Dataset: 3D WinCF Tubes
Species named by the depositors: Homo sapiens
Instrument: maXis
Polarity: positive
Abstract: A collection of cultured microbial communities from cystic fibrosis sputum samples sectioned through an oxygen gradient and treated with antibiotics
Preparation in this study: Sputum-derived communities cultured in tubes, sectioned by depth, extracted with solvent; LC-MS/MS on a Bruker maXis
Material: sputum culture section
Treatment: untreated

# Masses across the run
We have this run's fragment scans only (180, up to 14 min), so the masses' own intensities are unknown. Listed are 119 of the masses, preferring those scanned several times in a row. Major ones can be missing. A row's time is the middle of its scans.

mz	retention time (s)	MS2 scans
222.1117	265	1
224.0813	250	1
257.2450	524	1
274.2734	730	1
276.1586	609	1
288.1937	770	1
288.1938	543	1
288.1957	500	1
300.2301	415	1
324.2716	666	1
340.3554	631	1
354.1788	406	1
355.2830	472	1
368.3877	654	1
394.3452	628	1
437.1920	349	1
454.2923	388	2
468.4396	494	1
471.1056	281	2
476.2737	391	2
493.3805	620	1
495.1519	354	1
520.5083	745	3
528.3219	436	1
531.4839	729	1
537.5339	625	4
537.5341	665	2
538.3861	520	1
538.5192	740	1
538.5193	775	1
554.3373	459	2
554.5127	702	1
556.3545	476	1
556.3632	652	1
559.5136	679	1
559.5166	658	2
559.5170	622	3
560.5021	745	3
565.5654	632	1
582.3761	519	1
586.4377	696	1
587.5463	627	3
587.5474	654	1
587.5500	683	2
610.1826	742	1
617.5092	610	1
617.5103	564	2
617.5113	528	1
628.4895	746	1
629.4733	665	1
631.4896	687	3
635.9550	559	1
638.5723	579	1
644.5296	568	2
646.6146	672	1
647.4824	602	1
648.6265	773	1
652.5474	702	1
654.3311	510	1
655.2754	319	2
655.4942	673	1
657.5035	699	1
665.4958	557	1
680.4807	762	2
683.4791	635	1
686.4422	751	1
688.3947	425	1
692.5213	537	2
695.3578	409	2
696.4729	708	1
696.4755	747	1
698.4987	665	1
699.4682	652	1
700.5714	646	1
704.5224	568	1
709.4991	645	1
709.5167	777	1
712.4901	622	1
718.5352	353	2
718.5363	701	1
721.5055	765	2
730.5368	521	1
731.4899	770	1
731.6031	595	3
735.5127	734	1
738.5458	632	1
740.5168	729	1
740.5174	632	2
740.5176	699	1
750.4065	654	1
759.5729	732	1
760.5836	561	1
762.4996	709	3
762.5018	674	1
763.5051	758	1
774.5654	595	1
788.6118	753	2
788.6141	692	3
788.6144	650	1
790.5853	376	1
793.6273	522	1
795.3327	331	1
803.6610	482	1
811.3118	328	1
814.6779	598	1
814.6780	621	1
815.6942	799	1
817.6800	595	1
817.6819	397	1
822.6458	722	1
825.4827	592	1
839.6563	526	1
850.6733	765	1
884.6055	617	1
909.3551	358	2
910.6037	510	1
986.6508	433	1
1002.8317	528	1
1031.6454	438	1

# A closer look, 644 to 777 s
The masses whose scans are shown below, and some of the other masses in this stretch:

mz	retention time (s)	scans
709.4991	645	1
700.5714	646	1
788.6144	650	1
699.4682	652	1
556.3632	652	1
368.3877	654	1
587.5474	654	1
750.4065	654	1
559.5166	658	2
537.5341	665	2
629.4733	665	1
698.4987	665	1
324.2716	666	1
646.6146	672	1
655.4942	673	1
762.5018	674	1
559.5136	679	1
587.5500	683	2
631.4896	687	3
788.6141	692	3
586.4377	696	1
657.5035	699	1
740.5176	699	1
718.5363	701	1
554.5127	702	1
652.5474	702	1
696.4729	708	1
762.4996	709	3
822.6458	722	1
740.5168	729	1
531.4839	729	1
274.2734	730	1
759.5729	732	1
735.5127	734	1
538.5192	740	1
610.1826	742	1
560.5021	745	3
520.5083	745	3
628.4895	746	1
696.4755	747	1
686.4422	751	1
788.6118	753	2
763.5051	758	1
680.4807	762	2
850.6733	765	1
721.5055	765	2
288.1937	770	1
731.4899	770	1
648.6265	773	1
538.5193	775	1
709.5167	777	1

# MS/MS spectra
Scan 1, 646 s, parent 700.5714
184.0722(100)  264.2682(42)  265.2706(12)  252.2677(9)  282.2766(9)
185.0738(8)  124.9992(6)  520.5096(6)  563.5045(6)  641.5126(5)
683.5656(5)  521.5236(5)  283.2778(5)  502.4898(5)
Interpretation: HexCer 18:1;O2/16:0, C40H77NO8, [M+H]+; hexosylceramide by its class-specific fragments.
Annotated peaks: 252.2677 = C17H34N+; 264.2682 = C18H34N+; 282.2766 = C18H36NO+; 520.5096 = C34H66NO2+; 521.5236 = C35H69O2+

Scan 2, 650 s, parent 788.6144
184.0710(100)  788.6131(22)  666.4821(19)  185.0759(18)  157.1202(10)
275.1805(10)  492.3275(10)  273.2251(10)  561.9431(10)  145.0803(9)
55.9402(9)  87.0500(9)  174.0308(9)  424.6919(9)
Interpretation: Fragments are those of a phosphatidylcholine. Mass fits PC 36:1, C44H86NO8P, as [M+H]+.
Annotated peaks: 174.0308 = C6H9NO3P+; 275.1805 = C21H23+; 788.6131 = C44H87NO8P+ precursor

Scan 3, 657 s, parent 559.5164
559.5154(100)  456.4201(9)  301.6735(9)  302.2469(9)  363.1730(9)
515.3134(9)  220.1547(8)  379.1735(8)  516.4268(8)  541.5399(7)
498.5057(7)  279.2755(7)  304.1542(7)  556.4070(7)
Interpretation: Tentative composition C34H68N2NaO2+. Another ion of the same compound would help confirm this.

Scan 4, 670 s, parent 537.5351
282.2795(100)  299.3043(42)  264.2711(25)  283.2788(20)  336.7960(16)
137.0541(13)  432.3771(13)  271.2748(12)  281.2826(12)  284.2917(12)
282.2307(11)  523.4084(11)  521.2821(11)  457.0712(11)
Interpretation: C34H69N2O2+; most likely C34H68N2O2 as [M+H]+. No structure assigned. Confidence 0.75. Class: Fatty Acyls.
Chance of each structure for C34H68N2O2 [M+H]+: N-[2-(hexadecanoylamino)ethyl]hexadecanamide, CCCCCCCCCCCCCCCC(=O)NCCNC(=O)CCCCCCCCCCCCCCC 38%; 2-hexyl-N-[2-(2-hexyldecanoylamino)ethyl]decanamide, CCCCCCCCC(CCCCCC)C(=O)NCCNC(=O)C(CCCCCC)CCCCCCCC 3%; none of these 59%
Annotated peaks: 271.2748 = C16H35N2O+; 281.2826 = C19H37O+; 282.2795 = C18H36NO+; 284.2917 = C18H38NO+; 299.3043 = C18H39N2O+

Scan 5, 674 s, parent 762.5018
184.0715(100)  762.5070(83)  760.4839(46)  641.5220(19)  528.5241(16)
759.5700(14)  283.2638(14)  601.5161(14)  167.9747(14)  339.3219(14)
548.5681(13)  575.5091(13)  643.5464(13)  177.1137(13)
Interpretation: Level 4: C43H73NO8P+.
Annotated peaks: 283.2638 = C18H35O2+; 339.3219 = C22H43O2+; 601.5161 = C39H69O4+; 762.5070 = C43H73NO8P+ precursor

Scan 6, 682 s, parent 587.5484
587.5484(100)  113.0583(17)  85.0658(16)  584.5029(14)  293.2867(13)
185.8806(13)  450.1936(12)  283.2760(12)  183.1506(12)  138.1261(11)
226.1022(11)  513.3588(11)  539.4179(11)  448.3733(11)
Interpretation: Tentative composition C36H72N2NaO2+. Another ion of the same compound would help confirm this.

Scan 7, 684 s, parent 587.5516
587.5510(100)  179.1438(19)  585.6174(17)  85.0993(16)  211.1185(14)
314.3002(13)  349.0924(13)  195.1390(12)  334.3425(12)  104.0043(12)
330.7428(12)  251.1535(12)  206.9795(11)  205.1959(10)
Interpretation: Tentative composition C36H72N2NaO2+. Another ion of the same compound would help confirm this.

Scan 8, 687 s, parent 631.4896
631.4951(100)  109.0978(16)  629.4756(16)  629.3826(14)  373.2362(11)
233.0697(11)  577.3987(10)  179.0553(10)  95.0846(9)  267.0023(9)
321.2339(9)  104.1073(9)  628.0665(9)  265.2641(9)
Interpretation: Tentative composition C39H67O6+. A better scan would help confirm this.

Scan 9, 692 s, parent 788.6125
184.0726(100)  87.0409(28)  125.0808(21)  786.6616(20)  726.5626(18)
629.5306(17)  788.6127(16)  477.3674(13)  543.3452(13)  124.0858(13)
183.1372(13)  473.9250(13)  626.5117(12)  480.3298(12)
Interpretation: PC 36:1, C44H86NO8P, [M+H]+; phosphatidylcholine by its class-specific fragments.
Annotated peaks: 183.1372 = C11H19O2+; 477.3674 = C26H54O5P+; 626.5117 = C33H73NO7P+; 788.6127 = C44H87NO8P+ precursor

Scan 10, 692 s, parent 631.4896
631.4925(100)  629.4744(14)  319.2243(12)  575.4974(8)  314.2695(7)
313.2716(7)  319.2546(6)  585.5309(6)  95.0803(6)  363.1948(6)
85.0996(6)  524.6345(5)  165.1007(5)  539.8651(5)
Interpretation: Tentative composition C39H67O6+. A better scan would help confirm this.

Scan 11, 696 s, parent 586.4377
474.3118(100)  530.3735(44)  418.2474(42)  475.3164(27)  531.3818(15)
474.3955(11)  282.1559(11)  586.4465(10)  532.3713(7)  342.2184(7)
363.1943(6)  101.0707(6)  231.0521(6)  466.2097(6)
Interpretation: C36H61NO3P+; most likely C36H60NO3P as [M+H]+. No structure assigned. Confidence 0.77. Class: Benzene and substituted derivatives.
Chance of each structure for C36H60NO3P [M+H]+: CCCCN(CCCC)P(=O)(Oc1ccc(C(C)(C)C)cc1C(C)(C)C)Oc1ccc(C(C)(C)C)cc1C(C)(C)C (in silico) 11%; CC(C)(C)c1cc(C(C)(C)C)c(OP(N)(=O)Oc2c(C(C)(C)C)cc(C(C)(C)C)cc2C(C)(C)C)c(C(C)(C)C)c1 (in silico) 3%; none of these 86%
Annotated peaks: 342.2184 = C18H33NO3P+; 418.2474 = C24H37NO3P+; 474.3118 = C28H45NO3P+; 530.3735 = C32H53NO3P+ (C4H8 lost)

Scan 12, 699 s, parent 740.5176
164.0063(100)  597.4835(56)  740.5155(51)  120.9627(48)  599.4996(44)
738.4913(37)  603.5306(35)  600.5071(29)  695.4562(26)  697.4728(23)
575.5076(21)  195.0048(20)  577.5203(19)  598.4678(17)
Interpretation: Tentative composition C41H75NO8P+. A better scan would help confirm this. Confidence 0.58.
Annotated peaks: 195.0048 = C5H8O6P+; 599.4996 = C39H67O4+; 600.5071 = C35H71NO4P+; 603.5306 = C39H71O4+; 695.4562 = C39H68O8P+ (C2H7N lost); 697.4728 = C39H70O8P+ (C2H5N lost); 740.5155 = C41H75NO8P+ precursor

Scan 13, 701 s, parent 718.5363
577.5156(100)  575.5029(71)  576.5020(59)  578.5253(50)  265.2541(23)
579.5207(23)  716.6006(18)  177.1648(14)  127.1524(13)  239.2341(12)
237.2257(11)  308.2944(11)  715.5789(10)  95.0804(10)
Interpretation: Composition C39H77NO8P+; not identified further. Confidence 0.99. Class: Glycerophospholipids.
Annotated peaks: 239.2341 = C16H31O+; 308.2944 = C20H38NO+; 575.5029 = C37H67O4+; 577.5156 = C37H69O4+; 578.5253 = C33H73NO4P+

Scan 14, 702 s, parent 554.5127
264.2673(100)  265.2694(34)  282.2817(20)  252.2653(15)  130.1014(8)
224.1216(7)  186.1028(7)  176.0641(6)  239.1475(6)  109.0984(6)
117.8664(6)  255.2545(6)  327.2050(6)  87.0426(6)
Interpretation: Likely the lipid Cer 34:1;O3 (C34H67NO4, [M+H]+). Confidence 0.75.
Annotated peaks: 87.0426 = C4H7O2+; 264.2673 = C18H34N+

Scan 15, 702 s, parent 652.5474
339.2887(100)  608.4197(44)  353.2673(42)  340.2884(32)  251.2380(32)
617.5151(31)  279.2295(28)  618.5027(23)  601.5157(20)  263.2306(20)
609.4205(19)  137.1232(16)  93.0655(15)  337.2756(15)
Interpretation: Tentative composition C39H74NO6+. A better scan would help confirm this.

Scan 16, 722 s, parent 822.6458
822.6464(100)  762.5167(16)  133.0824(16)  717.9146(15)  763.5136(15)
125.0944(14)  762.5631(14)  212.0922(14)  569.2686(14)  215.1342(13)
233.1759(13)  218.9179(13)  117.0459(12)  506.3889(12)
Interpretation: Tentative composition C46H89NNaO9+. Another ion of the same compound would help confirm this.

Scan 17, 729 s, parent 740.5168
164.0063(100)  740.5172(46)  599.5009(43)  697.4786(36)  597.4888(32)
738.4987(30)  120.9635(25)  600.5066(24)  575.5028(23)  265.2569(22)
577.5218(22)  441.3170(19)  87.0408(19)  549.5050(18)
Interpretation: A weak lead: PE 34:1, C39H76NO8P, [M+Na]+. Another ion of the same compound would help confirm this. Confidence 0.64.
Annotated peaks: 577.5218 = C37H69O4+; 599.5009 = C37H68NaO4+; 697.4786 = C37H71NaO8P+ (C2H5N lost); 740.5172 = C39H76NNaO8P+ precursor

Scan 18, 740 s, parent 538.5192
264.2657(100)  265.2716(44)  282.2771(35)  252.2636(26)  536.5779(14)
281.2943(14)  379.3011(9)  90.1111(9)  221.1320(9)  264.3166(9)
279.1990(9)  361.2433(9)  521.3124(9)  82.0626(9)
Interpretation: [M+H]+ of Cer 18:1;O2/16:0, C34H67NO3 (rule-based lipid annotation).
Annotated peaks: 264.2657 = C18H34N+; 282.2771 = C18H36NO+

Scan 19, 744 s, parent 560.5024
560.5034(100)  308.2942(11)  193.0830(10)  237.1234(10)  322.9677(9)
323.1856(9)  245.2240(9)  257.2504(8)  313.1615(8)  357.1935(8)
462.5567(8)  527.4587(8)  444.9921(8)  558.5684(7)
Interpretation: Elutes with scan 18, and the two masses fit one molecule, C34H67NO3, as [M+H]+ there and [M+Na]+ here. That would make the ion C34H67NNaO3+.

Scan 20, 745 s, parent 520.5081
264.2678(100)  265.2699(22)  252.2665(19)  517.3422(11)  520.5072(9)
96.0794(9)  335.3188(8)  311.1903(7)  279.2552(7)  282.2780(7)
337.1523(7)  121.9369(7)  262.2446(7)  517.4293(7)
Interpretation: Lipid: Cer 18:1;O2/16:0 (C34H67NO3, [M+H-H2O]+).
Annotated peaks: 96.0794 = C6H10N+; 252.2665 = C17H34N+; 264.2678 = C18H34N+; 282.2780 = C18H36NO+; 520.5072 = C34H66NO2+ precursor

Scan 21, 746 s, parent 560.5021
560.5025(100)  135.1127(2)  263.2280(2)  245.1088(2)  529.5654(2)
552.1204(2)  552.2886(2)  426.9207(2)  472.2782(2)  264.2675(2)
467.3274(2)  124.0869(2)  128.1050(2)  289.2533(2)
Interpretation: Appears at about the same time as scan 18, and the two masses fit one molecule, C34H67NO3, as [M+H]+ there and [M+Na]+ here. So this ion is probably C34H67NNaO3+.

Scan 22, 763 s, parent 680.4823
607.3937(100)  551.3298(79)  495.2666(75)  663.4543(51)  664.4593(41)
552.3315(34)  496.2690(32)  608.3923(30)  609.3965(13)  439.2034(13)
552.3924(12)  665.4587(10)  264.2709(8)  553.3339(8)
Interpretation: [M+NH4]+ of C42H63O4P, probably Tris(2,4-di-tert-butylphenyl)phosphate, CC(C)(C)c1ccc(OP(=O)(Oc2ccc(C(C)(C)C)cc2C(C)(C)C)Oc2ccc(C(C)(C)C)cc2C(C)(C)C)c(C(C)(C)C)c1. Confidence 0.73. Class: Organic phosphoric acids and derivatives.
Chance of each structure for C42H63O4P [M+NH4]+: Tris(2,4-di-tert-butylphenyl)phosphate, CC(C)(C)c1ccc(OP(=O)(Oc2ccc(C(C)(C)C)cc2C(C)(C)C)Oc2ccc(C(C)(C)C)cc2C(C)(C)C)c(C(C)(C)C)c1 73%; none of these 27%
Annotated peaks: 439.2034 = C26H32O4P+; 495.2666 = C30H40O4P+; 551.3298 = C34H48O4P+; 607.3937 = C38H56O4P+ (C4H11N lost); 663.4543 = C42H64O4P+ (NH3 lost)

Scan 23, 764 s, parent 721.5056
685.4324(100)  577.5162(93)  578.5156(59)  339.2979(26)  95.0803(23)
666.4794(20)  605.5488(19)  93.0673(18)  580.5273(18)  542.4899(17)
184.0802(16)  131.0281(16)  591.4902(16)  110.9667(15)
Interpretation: Tentative composition C44H70N2O4P+. Another ion of the same compound would help confirm this.

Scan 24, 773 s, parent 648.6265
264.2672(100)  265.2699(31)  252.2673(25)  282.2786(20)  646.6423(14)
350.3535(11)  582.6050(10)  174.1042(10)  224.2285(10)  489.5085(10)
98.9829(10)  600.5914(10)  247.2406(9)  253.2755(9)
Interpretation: [M+H]+ of Cer 18:1;O2/24:1, C42H81NO3 (rule-based lipid annotation).
Annotated peaks: 247.2406 = C18H31+; 252.2673 = C17H34N+; 264.2672 = C18H34N+; 282.2786 = C18H36NO+

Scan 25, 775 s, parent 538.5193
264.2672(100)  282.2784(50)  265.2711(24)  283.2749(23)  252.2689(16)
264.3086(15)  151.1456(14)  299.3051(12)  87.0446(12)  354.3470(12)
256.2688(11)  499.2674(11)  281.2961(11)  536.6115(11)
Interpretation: Lipid: Cer 18:1;O2/16:0 (C34H67NO3, [M+H]+).
Annotated peaks: 87.0446 = C4H7O2+; 252.2689 = C17H34N+; 264.2672 = C18H34N+; 282.2784 = C18H36NO+

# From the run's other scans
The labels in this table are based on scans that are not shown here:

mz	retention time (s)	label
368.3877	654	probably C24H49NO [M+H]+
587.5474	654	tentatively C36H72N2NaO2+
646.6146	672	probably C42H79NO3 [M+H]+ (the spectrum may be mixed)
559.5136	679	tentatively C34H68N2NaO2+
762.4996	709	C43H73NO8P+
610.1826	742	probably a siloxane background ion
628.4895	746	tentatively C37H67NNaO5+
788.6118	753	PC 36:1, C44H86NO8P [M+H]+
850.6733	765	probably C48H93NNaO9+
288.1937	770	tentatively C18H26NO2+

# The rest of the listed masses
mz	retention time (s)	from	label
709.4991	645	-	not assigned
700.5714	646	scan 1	HexCer 18:1;O2/16:0, C40H77NO8 [M+H]+
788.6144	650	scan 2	PC 36:1, C44H86NO8P [M+H]+
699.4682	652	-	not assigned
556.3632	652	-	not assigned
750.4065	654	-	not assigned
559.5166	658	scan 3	tentatively C34H68N2NaO2+
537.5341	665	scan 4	probably C34H68N2O2 [M+H]+
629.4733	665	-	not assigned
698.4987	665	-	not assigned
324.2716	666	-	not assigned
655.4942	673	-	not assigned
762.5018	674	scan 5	C43H73NO8P+
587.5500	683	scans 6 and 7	tentatively C36H72N2NaO2+
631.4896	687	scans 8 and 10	tentatively C39H67O6+
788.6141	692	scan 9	PC 36:1, C44H86NO8P [M+H]+
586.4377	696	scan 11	probably C36H60NO3P [M+H]+
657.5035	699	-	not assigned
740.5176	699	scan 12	tentatively C41H75NO8P+
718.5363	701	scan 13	C39H77NO8P+
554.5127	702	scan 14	likely Cer 34:1;O3, C34H67NO4 [M+H]+
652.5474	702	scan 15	tentatively C39H74NO6+
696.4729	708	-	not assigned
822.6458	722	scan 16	tentatively C46H89NNaO9+
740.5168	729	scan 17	tentatively PE 34:1, C39H76NO8P [M+Na]+
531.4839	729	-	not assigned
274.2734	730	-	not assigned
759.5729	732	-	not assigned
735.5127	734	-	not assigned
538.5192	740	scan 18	Cer 18:1;O2/16:0, C34H67NO3 [M+H]+
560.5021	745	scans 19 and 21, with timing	probably [M+Na]+ of the molecule that gives 538.5192 (Cer 18:1;O2/16:0)
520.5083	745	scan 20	Cer 18:1;O2/16:0, C34H67NO3 [M+H-H2O]+
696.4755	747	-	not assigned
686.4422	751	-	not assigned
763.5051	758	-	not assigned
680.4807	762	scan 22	likely Tris(2,4-di-tert-butylphenyl)phosphate, C42H63O4P [M+NH4]+, usually a lab contaminant
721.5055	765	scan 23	tentatively C44H70N2O4P+
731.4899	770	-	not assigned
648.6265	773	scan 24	Cer 18:1;O2/24:1, C42H81NO3 [M+H]+
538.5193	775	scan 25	Cer 18:1;O2/16:0, C34H67NO3 [M+H]+
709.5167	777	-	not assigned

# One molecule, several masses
- At 740 s, 2 masses probably come from one molecule, Cer 18:1;O2/16:0 (C34H67NO3): 538.5192 [M+H]+ and 560.5021 [M+Na]+.